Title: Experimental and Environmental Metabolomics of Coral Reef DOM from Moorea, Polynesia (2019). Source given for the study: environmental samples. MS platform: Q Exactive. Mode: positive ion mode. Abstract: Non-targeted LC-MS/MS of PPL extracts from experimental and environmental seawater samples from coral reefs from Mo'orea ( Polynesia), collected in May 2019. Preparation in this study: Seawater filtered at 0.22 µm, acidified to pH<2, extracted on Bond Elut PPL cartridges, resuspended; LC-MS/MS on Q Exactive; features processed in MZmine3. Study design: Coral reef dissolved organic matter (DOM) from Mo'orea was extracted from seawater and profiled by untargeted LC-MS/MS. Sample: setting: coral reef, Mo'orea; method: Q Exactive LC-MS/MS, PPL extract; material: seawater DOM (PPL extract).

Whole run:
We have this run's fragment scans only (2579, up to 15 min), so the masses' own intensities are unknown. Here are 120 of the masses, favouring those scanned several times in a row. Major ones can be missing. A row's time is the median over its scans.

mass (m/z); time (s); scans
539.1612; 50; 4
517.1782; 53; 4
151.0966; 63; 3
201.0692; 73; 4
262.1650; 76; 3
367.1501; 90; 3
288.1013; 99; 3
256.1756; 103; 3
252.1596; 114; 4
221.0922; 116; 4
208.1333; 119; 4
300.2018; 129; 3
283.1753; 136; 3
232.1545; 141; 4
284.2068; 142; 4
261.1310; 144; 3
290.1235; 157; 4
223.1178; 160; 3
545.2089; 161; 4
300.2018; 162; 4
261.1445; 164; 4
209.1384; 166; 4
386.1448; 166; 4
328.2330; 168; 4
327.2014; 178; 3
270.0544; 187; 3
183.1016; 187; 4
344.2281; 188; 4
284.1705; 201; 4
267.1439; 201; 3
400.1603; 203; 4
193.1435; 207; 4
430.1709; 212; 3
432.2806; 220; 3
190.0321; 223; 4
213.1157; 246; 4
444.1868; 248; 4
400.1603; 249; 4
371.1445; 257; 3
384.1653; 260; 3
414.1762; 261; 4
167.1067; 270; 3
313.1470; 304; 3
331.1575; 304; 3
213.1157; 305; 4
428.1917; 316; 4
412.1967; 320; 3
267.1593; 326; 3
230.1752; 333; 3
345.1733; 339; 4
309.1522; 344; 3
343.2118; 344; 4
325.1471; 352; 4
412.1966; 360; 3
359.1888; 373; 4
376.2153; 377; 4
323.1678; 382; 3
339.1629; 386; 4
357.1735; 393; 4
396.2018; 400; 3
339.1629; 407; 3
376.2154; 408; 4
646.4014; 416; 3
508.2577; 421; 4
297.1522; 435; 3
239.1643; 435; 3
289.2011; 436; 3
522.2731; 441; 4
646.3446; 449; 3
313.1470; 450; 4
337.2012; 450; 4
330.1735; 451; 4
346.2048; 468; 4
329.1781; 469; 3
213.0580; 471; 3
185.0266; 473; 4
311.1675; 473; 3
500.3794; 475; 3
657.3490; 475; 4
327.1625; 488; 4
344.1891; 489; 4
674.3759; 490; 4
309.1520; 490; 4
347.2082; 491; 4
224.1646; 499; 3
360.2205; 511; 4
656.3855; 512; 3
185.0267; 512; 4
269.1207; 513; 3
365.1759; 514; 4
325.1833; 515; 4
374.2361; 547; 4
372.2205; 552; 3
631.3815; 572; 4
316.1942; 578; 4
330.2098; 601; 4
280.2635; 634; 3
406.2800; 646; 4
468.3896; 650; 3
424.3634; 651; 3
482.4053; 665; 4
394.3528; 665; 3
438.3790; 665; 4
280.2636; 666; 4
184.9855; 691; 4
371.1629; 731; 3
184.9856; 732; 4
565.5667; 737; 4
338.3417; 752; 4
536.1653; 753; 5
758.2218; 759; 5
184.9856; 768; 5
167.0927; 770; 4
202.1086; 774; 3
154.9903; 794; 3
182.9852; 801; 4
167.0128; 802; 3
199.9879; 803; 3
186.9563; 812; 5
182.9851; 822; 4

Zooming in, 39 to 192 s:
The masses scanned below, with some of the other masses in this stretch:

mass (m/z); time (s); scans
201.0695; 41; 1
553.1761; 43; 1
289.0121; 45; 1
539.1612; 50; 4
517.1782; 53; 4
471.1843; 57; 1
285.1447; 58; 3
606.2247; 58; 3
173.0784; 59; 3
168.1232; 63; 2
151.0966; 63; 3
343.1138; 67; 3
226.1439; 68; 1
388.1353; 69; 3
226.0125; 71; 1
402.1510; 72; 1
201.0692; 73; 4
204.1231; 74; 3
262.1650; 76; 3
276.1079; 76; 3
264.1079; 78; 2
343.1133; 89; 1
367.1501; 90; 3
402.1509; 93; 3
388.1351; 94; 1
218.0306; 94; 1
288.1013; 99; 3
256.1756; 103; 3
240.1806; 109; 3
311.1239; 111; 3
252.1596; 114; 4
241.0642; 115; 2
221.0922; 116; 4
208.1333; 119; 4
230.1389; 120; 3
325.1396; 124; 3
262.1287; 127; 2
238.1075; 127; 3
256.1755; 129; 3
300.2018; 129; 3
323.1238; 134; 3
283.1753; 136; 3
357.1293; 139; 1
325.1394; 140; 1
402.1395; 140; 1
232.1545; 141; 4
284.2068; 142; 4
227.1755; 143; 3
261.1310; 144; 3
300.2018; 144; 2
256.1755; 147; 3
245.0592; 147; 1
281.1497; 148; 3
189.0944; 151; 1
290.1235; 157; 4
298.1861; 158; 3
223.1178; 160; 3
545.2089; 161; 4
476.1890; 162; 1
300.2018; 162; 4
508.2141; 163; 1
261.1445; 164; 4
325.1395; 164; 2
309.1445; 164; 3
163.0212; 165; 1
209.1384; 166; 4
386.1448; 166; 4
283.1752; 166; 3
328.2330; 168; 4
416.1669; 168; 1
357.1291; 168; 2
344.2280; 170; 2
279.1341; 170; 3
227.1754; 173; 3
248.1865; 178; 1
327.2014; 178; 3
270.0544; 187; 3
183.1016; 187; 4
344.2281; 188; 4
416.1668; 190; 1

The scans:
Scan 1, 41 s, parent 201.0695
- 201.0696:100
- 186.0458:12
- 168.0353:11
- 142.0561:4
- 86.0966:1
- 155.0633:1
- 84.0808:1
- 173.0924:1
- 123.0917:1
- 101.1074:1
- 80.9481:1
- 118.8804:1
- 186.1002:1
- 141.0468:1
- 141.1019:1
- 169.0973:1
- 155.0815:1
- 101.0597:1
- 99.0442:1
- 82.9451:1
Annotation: C8H13N2O2S+; most likely C8H12N2O2S as [M+H]+. No structure assigned. Estimated probability 0.85.
Fragment ions: 201.0696 = C8H13N2O2S+ (precursor); 186.0458 = C7H10N2O2S+•; 169.0973 = C8H13N2O2+ (S lost); 168.0353 = C7H8N2OS+•; 155.0815 = C7H11N2O2+ (CH2S lost); 155.0633 = C7H11N2S+ (CH2O2 lost); 141.1019 = C7H13N2O+ (COS lost); 123.0917 = C7H11N2+ (CH2O2S lost); 101.1074 = C5H13N2+ (C3O2S lost); 101.0597 = C5H9O2+; 99.0442 = C5H7O2+; 86.0966 = C5H12N+; 84.0808 = C5H10N+

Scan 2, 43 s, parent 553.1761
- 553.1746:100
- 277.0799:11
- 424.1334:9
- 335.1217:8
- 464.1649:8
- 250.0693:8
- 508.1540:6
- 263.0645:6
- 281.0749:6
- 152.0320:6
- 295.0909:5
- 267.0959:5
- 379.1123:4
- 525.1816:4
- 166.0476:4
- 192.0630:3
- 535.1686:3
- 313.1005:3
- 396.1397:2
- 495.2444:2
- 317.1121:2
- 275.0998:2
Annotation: C21H30N4NaO12+; most likely C21H30N4O12 as [M+Na]+. No structure assigned. This ion alone may not settle the call. Estimated probability 0.85.
Fragment ions: 553.1746 = C21H30N4NaO12+ (precursor); 525.1816 = C20H30N4NaO11+ (CO lost); 508.1540 = C20H27N3NaO11+ (CH3NO lost); 464.1649 = C19H27N3NaO9+ (C2H3NO3 lost); 424.1334 = C16H23N3NaO9+; 396.1397 = C17H22N3O8+; 379.1123 = C15H20N2NaO8+; 335.1217 = C14H20N2NaO6+; 313.1005 = C11H18N2NaO7+; 295.0909 = C11H16N2NaO6+; 281.0749 = C10H14N2NaO6+; 277.0799 = C11H14N2NaO5+; 267.0959 = C10H16N2NaO5+; 263.0645 = C10H12N2NaO5+; 250.0693 = C10H13NNaO5+; 192.0630 = C8H11NNaO3+; 166.0476 = C6H9NNaO3+; 152.0320 = C5H7NNaO3+

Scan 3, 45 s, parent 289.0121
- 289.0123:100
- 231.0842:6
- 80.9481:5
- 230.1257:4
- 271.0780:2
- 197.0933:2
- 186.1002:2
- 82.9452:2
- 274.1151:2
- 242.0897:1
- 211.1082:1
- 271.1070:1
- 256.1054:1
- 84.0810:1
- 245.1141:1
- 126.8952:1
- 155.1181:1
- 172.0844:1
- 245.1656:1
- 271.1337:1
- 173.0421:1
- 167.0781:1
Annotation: Small ions: 84.0810 C5H10N+.

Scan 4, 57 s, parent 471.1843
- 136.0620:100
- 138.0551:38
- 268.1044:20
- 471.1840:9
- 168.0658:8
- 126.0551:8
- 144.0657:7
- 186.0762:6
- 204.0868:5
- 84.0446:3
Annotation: Mass differences fit C8H13NO5 to 268.1044. Small ions: 168.0658 C8H10NO3+, 144.0657 C6H10NO3+, 138.0551 C7H8NO2+, 136.0620 C5H6N5+, 126.0551 C6H8NO2+.

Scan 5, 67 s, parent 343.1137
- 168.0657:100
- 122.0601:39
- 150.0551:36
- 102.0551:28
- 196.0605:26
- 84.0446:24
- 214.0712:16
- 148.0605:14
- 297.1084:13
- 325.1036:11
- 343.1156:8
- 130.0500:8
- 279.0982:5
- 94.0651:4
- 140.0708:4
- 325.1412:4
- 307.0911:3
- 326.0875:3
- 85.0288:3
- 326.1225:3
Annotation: C14H19N2O8+; most likely C14H18N2O8 as [M+H]+. No structure assigned. Estimated probability 0.86.
Fragment ions: 343.1156 = C14H19N2O8+ (precursor); 325.1036 = C14H17N2O7+ (H2O lost); 297.1084 = C13H17N2O6+ (CH2O2 lost); 279.0982 = C13H15N2O5+ (CH2O2 + H2O lost); 214.0712 = C9H12NO5+; 196.0605 = C9H10NO4+; 168.0657 = C8H10NO3+; 150.0551 = C8H8NO2+; 148.0605 = C5H10NO4+; 130.0500 = C5H8NO3+; 122.0601 = C7H8NO+; 102.0551 = C4H8NO2+; 94.0651 = C6H8N+; 84.0446 = C4H6NO+

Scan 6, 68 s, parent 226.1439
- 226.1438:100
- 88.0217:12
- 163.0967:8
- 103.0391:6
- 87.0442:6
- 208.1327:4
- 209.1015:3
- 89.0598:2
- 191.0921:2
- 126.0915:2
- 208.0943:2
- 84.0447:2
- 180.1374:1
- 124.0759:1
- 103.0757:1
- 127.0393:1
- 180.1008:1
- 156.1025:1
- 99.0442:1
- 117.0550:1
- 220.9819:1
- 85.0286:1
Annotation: Tentative composition C12H20NO3+.

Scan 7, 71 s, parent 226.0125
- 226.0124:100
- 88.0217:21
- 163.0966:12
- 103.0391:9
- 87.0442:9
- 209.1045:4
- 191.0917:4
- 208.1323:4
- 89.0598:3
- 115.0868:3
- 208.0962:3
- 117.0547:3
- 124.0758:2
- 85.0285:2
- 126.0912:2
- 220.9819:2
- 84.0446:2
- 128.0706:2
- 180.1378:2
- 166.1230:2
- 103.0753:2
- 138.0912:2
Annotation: Small ions: 117.0547 C5H9O3+, 103.0391 C4H7O3+, 89.0598 C4H9O2+, 87.0442 C4H7O2+, 85.0285 C4H5O2+, 84.0446 C4H6NO+.

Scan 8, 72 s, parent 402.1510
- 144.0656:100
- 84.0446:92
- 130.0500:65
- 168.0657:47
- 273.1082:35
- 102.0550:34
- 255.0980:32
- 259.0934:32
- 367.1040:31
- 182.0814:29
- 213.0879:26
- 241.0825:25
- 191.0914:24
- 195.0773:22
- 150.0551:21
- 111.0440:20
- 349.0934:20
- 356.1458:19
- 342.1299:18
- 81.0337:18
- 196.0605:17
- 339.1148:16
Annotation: Ion formula C16H24N3O9+; adduct and structure open. Estimated probability 0.97.
Fragment ions: 356.1458 = C15H22N3O7+ (CH2O2 lost); 342.1299 = C14H20N3O7+ (C2H4O2 lost); 273.1082 = C11H17N2O6+; 259.0934 = C10H15N2O6+; 255.0980 = C11H15N2O5+; 241.0825 = C10H13N2O5+; 213.0879 = C9H13N2O4+; 196.0605 = C9H10NO4+; 195.0773 = C9H11N2O3+; 191.0914 = C8H15O5+; 182.0814 = C9H12NO3+; 168.0657 = C8H10NO3+; 150.0551 = C8H8NO2+; 144.0656 = C6H10NO3+; 130.0500 = C5H8NO3+; 111.0440 = C6H7O2+; 102.0550 = C4H8NO2+; 84.0446 = C4H6NO+; 81.0337 = C5H5O+

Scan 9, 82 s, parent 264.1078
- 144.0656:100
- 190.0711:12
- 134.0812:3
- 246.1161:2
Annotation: C10H18NO7+; most likely C10H17NO7 as [M+H]+. No structure assigned. Estimated probability 0.78.
Fragment ions: 190.0711 = C7H12NO5+ (C3H6O2 lost); 144.0656 = C6H10NO3+
Possible structures for C10H17NO7 [M+H]+ (probability): CC(O)C(NC(CCCC(=O)O)C(=O)O)C(=O)O 0.10; 2-acetamido-5-(2,3-dihydroxypropoxy)-5-oxopentanoic acid, CC(=O)NC(CCC(=O)OCC(O)CO)C(=O)O 0.08; none of these 0.82

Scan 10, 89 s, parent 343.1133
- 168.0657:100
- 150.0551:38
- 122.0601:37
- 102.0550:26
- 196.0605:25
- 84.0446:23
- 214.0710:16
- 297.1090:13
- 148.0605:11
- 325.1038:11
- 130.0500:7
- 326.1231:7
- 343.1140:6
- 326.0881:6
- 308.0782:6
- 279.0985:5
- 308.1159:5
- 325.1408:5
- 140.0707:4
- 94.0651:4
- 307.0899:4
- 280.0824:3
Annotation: C14H19N2O8+; most likely C14H18N2O8 as [M+H]+. No structure assigned. Estimated probability 0.86.
Fragment ions: 343.1140 = C14H19N2O8+ (precursor); 326.0881 = C14H16NO8+ (NH3 lost); 325.1038 = C14H17N2O7+ (H2O lost); 297.1090 = C13H17N2O6+ (CH2O2 lost); 279.0985 = C13H15N2O5+ (CH2O2 + H2O lost); 214.0710 = C9H12NO5+; 196.0605 = C9H10NO4+; 168.0657 = C8H10NO3+; 150.0551 = C8H8NO2+; 148.0605 = C5H10NO4+; 130.0500 = C5H8NO3+; 122.0601 = C7H8NO+; 102.0550 = C4H8NO2+; 84.0446 = C4H6NO+

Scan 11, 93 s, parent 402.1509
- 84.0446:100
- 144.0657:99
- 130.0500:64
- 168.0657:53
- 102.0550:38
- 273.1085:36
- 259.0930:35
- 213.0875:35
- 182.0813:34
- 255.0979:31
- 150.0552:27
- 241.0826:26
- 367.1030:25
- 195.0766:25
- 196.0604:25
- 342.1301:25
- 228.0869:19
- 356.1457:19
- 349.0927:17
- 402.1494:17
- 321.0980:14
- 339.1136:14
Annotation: Ion formula C16H24N3O9+; adduct and structure open. Estimated probability 0.97. Likely class: Carboxylic acids and derivatives.
Fragment ions: 402.1494 = C16H24N3O9+ (precursor); 356.1457 = C15H22N3O7+ (CH2O2 lost); 342.1301 = C14H20N3O7+ (C2H4O2 lost); 273.1085 = C11H17N2O6+; 259.0930 = C10H15N2O6+; 255.0979 = C11H15N2O5+; 241.0826 = C10H13N2O5+; 228.0869 = C10H14NO5+; 213.0875 = C9H13N2O4+; 196.0604 = C9H10NO4+; 195.0766 = C9H11N2O3+; 182.0813 = C9H12NO3+; 168.0657 = C8H10NO3+; 150.0552 = C8H8NO2+; 144.0657 = C6H10NO3+; 130.0500 = C5H8NO3+; 102.0550 = C4H8NO2+; 84.0446 = C4H6NO+

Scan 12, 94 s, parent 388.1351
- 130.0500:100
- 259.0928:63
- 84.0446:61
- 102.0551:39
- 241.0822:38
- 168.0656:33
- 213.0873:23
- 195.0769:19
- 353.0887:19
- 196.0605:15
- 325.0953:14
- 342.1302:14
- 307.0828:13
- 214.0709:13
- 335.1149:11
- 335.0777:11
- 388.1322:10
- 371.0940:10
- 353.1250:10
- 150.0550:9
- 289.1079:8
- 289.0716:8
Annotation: C15H22N3O9+; most likely C15H21N3O9 as [M+H]+. No structure assigned. Estimated probability 0.77. Likely class: Carboxylic acids and derivatives.
Fragment ions: 388.1322 = C15H22N3O9+ (precursor); 342.1302 = C14H20N3O7+ (CH2O2 lost); 259.0928 = C10H15N2O6+; 241.0822 = C10H13N2O5+; 214.0709 = C9H12NO5+; 213.0873 = C9H13N2O4+; 196.0605 = C9H10NO4+; 195.0769 = C9H11N2O3+; 168.0656 = C8H10NO3+; 150.0550 = C8H8NO2+; 130.0500 = C5H8NO3+; 102.0551 = C4H8NO2+; 84.0446 = C4H6NO+

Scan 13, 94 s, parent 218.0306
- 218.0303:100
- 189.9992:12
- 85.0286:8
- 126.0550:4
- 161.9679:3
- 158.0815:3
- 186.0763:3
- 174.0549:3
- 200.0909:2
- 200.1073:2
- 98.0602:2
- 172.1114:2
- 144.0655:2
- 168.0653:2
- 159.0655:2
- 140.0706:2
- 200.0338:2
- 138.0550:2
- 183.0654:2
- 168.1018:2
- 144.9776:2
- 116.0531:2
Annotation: Mass differences fit C2H4 to 189.9992, C4H8 to 161.9679. Small ions: 126.0550 C6H8NO2+, 85.0286 C4H5O2+. Formula candidates: C8H12NO2S2+ 0.20.

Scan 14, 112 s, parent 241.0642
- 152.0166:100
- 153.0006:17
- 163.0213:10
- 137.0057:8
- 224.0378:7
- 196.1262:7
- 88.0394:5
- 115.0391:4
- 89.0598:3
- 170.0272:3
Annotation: C10H13N2O3S+; most likely C10H12N2O3S as [M+H]+. No structure assigned. Estimated probability 0.97.
Fragment ions: 224.0378 = C10H10NO3S+ (NH3 lost); 163.0213 = C9H7OS+ (CH6N2O2 lost); 153.0006 = C7H5O2S+ (C3H8N2O lost); 152.0166 = C7H6NOS+ (C3H7NO2 lost); 137.0057 = C7H5OS+; 115.0391 = C5H7O3+; 88.0394 = C3H6NO2+
Possible structures for C10H12N2O3S [M+H]+ (probability): NC(=O)c1ccccc1SCC(N)C(=O)O (in silico) 0.18; none of these 0.82

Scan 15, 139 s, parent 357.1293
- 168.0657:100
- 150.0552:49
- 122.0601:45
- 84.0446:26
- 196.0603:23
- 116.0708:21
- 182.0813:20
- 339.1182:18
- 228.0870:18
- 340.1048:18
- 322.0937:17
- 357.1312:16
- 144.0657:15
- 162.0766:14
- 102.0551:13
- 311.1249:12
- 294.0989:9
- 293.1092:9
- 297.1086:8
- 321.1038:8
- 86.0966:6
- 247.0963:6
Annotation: C15H21N2O8+; most likely C15H20N2O8 as [M+H]+. No structure assigned. Estimated probability 0.95.
Fragment ions: 357.1312 = C15H21N2O8+ (precursor); 339.1182 = C15H19N2O7+ (H2O lost); 311.1249 = C14H19N2O6+ (CH2O2 lost); 297.1086 = C13H17N2O6+ (C2H4O2 lost); 247.0963 = C14H15O4+; 228.0870 = C10H14NO5+; 196.0603 = C9H10NO4+; 182.0813 = C9H12NO3+; 168.0657 = C8H10NO3+; 162.0766 = C6H12NO4+; 150.0552 = C8H8NO2+; 144.0657 = C6H10NO3+; 122.0601 = C7H8NO+; 116.0708 = C5H10NO2+; 102.0551 = C4H8NO2+; 86.0966 = C5H12N+; 84.0446 = C4H6NO+

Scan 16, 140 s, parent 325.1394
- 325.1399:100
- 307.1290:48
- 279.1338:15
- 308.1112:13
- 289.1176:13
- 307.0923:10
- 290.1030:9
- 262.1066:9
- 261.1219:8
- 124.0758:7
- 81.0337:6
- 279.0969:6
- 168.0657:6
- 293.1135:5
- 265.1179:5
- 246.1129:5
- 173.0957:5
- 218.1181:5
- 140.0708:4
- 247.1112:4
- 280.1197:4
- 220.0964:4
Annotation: Ion formula C15H21N2O6+; adduct and structure open. Estimated probability 0.99.
Fragment ions: 325.1399 = C15H21N2O6+ (precursor); 307.1290 = C15H19N2O5+ (H2O lost); 293.1135 = C14H17N2O5+ (CH4O lost); 290.1030 = C15H16NO5+ (H2O + NH3 lost); 289.1176 = C15H17N2O4+ (2 H2O lost); 279.1338 = C14H19N2O4+ (CH2O2 lost); 279.0969 = C13H15N2O5+ (C2H6O lost); 265.1179 = C13H17N2O4+ (C2H4O2 lost); 262.1066 = C14H16NO4+ (CH5NO2 lost); 246.1129 = C14H16NO3+ (CH5NO3 lost); 220.0964 = C12H14NO3+; 218.1181 = C13H16NO2+; 173.0957 = C12H13O+; 168.0657 = C8H10NO3+; 140.0708 = C7H10NO2+; 124.0758 = C7H10NO+; 81.0337 = C5H5O+

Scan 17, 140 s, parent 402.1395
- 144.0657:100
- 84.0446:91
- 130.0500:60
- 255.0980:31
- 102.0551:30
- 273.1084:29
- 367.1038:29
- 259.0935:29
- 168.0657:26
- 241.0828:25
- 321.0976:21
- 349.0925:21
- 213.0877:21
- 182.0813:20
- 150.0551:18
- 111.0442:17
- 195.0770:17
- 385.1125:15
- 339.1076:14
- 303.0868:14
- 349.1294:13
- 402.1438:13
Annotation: Ion formula C17H24NO10+; adduct and structure open. Estimated probability 0.99.
Fragment ions: 402.1438 = C17H24NO10+ (precursor); 385.1125 = C17H21O10+ (NH3 lost); 349.0925 = C17H17O8+ (2 H2O + NH3 lost); 339.1076 = C16H19O8+ (CH5NO2 lost); 321.0976 = C16H17O7+; 303.0868 = C16H15O6+; 182.0813 = C9H12NO3+; 168.0657 = C8H10NO3+; 150.0551 = C8H8NO2+; 111.0442 = C6H7O2+

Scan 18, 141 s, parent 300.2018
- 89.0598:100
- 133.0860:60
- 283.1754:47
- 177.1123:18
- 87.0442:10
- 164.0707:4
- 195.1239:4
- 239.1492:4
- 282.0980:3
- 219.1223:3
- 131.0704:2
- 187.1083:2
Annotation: Best structure, with high confidence: Hexaethylene glycol, OCCOCCOCCOCCOCCOCCO (C12H26O7, [M+NH4]+). Estimated probability 0.94.
Fragment ions: 283.1754 = C12H27O7+ (NH3 lost); 133.0860 = C6H13O3+; 89.0598 = C4H9O2+; 87.0442 = C4H7O2+
Possible structures for C12H26O7 [M+NH4]+ (probability): Hexaethylene glycol, OCCOCCOCCOCCOCCOCCO 0.94; none of these 0.06

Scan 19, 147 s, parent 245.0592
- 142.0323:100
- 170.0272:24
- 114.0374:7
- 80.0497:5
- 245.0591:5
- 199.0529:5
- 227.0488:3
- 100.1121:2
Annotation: C9H13N2O4S+; most likely C9H12N2O4S as [M+H]+. No structure assigned. Estimated probability 0.98.
Fragment ions: 245.0591 = C9H13N2O4S+ (precursor); 199.0529 = C8H11N2O2S+ (CH2O2 lost); 170.0272 = C7H8NO2S+ (C2H5NO2 lost); 142.0323 = C6H8NOS+; 114.0374 = C5H8NS+; 80.0497 = C5H6N+
Possible structures for C9H12N2O4S [M+H]+ (probability): O=C(O)CNC(=O)C1CSC2CCC(=O)N21 (in silico) 0.13; Cc1sc(=O)n(CC(=O)NCC(=O)O)c1C 0.06; none of these 0.81

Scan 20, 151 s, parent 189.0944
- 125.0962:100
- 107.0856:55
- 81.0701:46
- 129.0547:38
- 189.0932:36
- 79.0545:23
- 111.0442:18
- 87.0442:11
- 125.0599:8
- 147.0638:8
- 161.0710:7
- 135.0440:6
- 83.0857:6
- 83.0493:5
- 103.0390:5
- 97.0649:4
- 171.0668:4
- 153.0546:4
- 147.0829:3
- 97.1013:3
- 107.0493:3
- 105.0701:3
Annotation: Ion formula C9H17O2S+; adduct and structure open. Estimated probability 0.93.
Fragment ions: 189.0932 = C9H17O2S+ (precursor); 125.0962 = C8H13O+ (CH4OS lost); 125.0599 = C7H9O2+; 111.0442 = C6H7O2+; 107.0856 = C8H11+; 97.0649 = C6H9O+ (C3H8OS lost); 87.0442 = C4H7O2+; 83.0857 = C6H11+; 83.0493 = C5H7O+; 81.0701 = C6H9+; 79.0545 = C6H7+

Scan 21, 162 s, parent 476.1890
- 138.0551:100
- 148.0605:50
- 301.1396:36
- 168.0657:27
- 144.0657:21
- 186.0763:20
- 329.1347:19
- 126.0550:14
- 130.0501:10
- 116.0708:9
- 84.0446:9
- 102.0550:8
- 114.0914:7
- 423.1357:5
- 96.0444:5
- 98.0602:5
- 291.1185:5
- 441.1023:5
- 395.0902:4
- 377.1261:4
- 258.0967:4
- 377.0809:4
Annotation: Formula C19H29N3O11, ion [M+H]+. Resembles (anNAM)-Ae (CC(=O)NC1C2OCC(O2)C(O)C1OC(C)C(=O)NC(C)C(=O)NC(CCC(=O)O)C(=O)O) but not peak for peak; possibly an isomer.
Fragment ions: 329.1347 = C14H21N2O7+; 301.1396 = C13H21N2O6+; 258.0967 = C11H16NO6+; 186.0763 = C8H12NO4+; 168.0657 = C8H10NO3+; 148.0605 = C5H10NO4+; 144.0657 = C6H10NO3+; 138.0551 = C7H8NO2+; 130.0501 = C5H8NO3+; 126.0550 = C6H8NO2+; 116.0708 = C5H10NO2+; 102.0550 = C4H8NO2+; 98.0602 = C5H8NO+

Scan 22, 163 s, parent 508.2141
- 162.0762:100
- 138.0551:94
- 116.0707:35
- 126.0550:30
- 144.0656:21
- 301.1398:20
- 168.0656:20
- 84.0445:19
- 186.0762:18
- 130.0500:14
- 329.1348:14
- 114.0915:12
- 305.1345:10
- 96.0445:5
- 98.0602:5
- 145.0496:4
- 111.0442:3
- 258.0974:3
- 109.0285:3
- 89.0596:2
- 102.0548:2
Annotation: C20H34N3O12+; most likely C20H33N3O12 as [M+H]+. No structure assigned. Estimated probability 0.99.
Fragment ions: 329.1348 = C14H21N2O7+; 305.1345 = C12H21N2O7+; 301.1398 = C13H21N2O6+; 186.0762 = C8H12NO4+; 168.0656 = C8H10NO3+; 162.0762 = C6H12NO4+; 144.0656 = C6H10NO3+; 138.0551 = C7H8NO2+; 130.0500 = C5H8NO3+; 126.0550 = C6H8NO2+; 116.0707 = C5H10NO2+; 114.0915 = C6H12NO+; 98.0602 = C5H8NO+; 96.0445 = C5H6NO+; 84.0445 = C4H6NO+
Possible structures for C20H33N3O12 [M+H]+ (probability): COC(=O)CCC(NC(=O)C(C)NC(=O)C(C)OC1C(O)C(CO)OC(O)C1NC(C)=O)C(=O)O (in silico) 0.19; COC(=O)C(CCC(=O)O)NC(=O)C(C)NC(=O)C(C)OC1C(O)C(CO)OC(O)C1NC(C)=O 0.13; none of these 0.68

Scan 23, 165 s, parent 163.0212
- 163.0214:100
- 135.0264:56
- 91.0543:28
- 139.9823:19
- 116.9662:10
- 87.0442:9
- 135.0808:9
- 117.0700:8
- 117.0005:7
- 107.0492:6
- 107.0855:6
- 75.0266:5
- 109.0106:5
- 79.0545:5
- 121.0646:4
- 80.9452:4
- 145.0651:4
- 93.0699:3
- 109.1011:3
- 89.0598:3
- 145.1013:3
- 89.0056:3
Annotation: Mass differences fit CO to 135.0264. Small ions: 91.0543 C7H7+.

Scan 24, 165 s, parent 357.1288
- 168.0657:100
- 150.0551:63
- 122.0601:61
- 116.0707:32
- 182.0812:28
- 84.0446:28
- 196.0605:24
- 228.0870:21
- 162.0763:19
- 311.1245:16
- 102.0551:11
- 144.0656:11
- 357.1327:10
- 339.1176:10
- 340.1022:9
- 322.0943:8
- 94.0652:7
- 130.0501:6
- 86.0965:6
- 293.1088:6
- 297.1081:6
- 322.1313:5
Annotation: C15H21N2O8+; most likely C15H20N2O8 as [M+H]+. No structure assigned. Estimated probability 0.96. Likely class: Carboxylic acids and derivatives.
Fragment ions: 357.1327 = C15H21N2O8+ (precursor); 340.1022 = C15H18NO8+ (NH3 lost); 311.1245 = C14H19N2O6+ (CH2O2 lost); 297.1081 = C13H17N2O6+ (C2H4O2 lost); 228.0870 = C10H14NO5+; 196.0605 = C9H10NO4+; 182.0812 = C9H12NO3+; 168.0657 = C8H10NO3+; 162.0763 = C6H12NO4+; 150.0551 = C8H8NO2+; 144.0656 = C6H10NO3+; 130.0501 = C5H8NO3+; 122.0601 = C7H8NO+; 116.0707 = C5H10NO2+; 102.0551 = C4H8NO2+; 94.0652 = C6H8N+; 86.0965 = C5H12N+; 84.0446 = C4H6NO+

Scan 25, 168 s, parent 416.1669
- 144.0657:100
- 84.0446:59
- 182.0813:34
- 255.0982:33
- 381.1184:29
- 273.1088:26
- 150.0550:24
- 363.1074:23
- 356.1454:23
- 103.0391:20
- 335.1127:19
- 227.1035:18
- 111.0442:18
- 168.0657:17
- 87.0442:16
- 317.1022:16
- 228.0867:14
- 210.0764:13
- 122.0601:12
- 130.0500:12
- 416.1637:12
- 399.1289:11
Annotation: Mass differences fit C2H4O2 to 356.1454. Small ions: 168.0657 C8H10NO3+, 144.0657 C6H10NO3+, 130.0500 C5H8NO3+, 122.0601 C7H8NO+, 111.0442 C6H7O2+, 103.0391 C4H7O3+, 87.0442 C4H7O2+, 84.0446 C4H6NO+. Formula candidates: C17H26N3O9+ 0.19.

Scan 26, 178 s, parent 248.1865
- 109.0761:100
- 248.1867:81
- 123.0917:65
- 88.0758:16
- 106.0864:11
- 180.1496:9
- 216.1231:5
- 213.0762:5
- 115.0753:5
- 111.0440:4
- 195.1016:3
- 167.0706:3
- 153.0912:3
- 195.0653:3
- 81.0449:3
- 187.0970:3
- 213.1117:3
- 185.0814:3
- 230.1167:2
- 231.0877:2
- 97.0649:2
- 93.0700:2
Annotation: C13H22N5+; most likely C13H21N5 as [M+H]+. No structure assigned. Estimated probability 0.92.
Fragment ions: 248.1867 = C13H22N5+ (precursor); 180.1496 = C10H18N3+ (C3H4N2 lost); 123.0917 = C7H11N2+; 109.0761 = C6H9N2+

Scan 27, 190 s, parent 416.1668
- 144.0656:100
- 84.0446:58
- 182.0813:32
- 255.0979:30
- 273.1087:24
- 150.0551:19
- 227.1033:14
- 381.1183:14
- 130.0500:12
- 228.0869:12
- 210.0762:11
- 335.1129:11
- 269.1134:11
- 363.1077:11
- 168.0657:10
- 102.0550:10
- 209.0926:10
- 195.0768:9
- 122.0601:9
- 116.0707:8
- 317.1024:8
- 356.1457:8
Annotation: Formula candidates: C17H26N3O9+ 0.89. If right, neutral C17H25N3O9, [M+H]+. Assuming C17H26N3O9+: assigned ions: 356.1457 C15H22N3O7+, 273.1087 C11H17N2O6+, 269.1134 C12H17N2O5+, 255.0979 C11H15N2O5+, 228.0869 C10H14NO5+, 227.1033 C10H15N2O4+, 210.0762 C10H12NO4+, 209.0926 C10H13N2O3+, 195.0768 C9H11N2O3+, 182.0813 C9H12NO3+, 168.0657 C8H10NO3+, 150.0551 C8H8NO2+, 144.0656 C6H10NO3+, 130.0500 C5H8NO3+, 122.0601 C7H8NO+, 116.0707 C5H10NO2+, 102.0550 C4H8NO2+, 84.0446 C4H6NO+.

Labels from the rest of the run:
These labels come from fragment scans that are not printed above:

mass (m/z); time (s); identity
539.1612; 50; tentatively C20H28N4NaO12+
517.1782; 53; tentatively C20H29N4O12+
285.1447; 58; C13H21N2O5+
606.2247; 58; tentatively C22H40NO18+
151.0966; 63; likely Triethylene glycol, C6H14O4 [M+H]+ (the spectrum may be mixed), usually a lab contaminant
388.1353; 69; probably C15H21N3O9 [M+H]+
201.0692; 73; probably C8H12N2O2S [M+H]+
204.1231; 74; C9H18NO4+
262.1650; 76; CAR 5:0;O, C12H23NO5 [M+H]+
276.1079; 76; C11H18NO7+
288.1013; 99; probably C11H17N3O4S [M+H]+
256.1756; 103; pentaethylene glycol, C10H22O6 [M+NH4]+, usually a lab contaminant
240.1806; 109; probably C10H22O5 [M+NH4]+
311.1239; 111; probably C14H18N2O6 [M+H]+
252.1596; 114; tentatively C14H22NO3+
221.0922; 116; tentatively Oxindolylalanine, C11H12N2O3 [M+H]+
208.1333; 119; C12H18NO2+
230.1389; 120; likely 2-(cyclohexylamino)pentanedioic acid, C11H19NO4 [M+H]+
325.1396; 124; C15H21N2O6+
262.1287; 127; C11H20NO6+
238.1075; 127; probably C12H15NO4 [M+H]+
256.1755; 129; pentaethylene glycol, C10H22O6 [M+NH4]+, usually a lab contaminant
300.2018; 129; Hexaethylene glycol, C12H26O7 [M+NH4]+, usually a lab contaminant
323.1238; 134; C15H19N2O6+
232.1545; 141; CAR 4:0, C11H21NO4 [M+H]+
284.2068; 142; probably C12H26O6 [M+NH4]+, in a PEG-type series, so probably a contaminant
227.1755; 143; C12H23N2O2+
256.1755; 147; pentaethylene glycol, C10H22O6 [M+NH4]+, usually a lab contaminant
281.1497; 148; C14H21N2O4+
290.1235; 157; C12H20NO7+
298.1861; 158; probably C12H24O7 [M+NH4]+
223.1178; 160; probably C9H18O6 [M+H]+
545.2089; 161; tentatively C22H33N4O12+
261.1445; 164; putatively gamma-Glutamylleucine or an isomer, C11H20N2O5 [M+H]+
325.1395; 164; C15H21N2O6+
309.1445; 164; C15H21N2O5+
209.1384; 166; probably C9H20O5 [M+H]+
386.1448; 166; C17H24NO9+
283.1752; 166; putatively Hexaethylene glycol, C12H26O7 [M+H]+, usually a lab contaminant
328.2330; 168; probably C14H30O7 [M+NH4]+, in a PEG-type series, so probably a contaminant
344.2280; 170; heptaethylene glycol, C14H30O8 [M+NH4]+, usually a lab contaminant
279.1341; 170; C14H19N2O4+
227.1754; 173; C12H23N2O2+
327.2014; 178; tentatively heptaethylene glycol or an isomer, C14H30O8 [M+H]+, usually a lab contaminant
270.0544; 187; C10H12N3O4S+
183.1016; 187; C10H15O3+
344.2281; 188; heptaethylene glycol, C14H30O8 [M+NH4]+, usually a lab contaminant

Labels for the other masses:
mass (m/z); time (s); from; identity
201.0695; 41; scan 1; probably C8H12N2O2S [M+H]+
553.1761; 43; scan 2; probably C21H30N4O12 [M+Na]+
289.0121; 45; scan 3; not assigned
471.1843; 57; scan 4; not assigned
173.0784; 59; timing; probably [M+Na]+ of the molecule that gives 151.0966 (likely Triethylene glycol), usually a lab contaminant
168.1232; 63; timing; probably [M+NH4]+ of the molecule that gives 151.0966 (likely Triethylene glycol), usually a lab contaminant
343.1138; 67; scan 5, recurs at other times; probably C14H18N2O8 [M+H]+ (perhaps background, or a peak's tail)
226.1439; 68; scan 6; tentatively C12H20NO3+
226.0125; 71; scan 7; not assigned
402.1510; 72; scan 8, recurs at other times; C16H24N3O9+ (perhaps background, or a peak's tail)
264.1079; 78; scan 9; probably C10H17NO7 [M+H]+
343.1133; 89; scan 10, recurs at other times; probably C14H18N2O8 [M+H]+ (perhaps background, or a peak's tail)
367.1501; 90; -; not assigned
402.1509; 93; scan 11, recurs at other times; C16H24N3O9+ (perhaps background, or a peak's tail)
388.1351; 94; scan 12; probably C15H21N3O9 [M+H]+
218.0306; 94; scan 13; not assigned
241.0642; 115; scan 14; probably C10H12N2O3S [M+H]+
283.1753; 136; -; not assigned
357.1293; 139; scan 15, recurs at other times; probably C15H20N2O8 [M+H]+ (perhaps background, or a peak's tail)
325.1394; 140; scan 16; C15H21N2O6+
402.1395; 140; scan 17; C17H24NO10+
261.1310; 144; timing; probably [M+Na]+ of the molecule that gives 256.1755 (pentaethylene glycol), usually a lab contaminant
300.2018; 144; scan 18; Hexaethylene glycol, C12H26O7 [M+NH4]+, usually a lab contaminant
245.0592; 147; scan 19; probably C9H12N2O4S [M+H]+
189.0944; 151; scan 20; C9H17O2S+
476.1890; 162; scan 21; tentatively (anNAM)-Ae or an isomer, C19H29N3O11 [M+H]+
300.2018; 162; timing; probably [M+NH4]+ of the molecule that gives 283.1752 (putatively Hexaethylene glycol), usually a lab contaminant
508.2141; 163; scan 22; probably C20H33N3O12 [M+H]+
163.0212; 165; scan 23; not assigned
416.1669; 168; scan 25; not assigned
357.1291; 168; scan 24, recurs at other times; probably C15H20N2O8 [M+H]+ (perhaps background, or a peak's tail)
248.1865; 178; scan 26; probably C13H21N5 [M+H]+
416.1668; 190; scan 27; not assigned

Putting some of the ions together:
- At 63 s, 3 masses probably come from one molecule, likely Triethylene glycol (C6H14O4), usually a lab contaminant: 151.0966 [M+H]+, 173.0784 [M+Na]+ and 168.1232 [M+NH4]+.
- At 147 s, 2 masses probably come from one molecule, pentaethylene glycol (C10H22O6), usually a lab contaminant: 256.1755 [M+NH4]+ and 261.1310 [M+Na]+.
- At 166 s, 2 masses probably come from one molecule, putatively Hexaethylene glycol (C12H26O7), usually a lab contaminant: 283.1752 [M+H]+ and 300.2018 [M+NH4]+.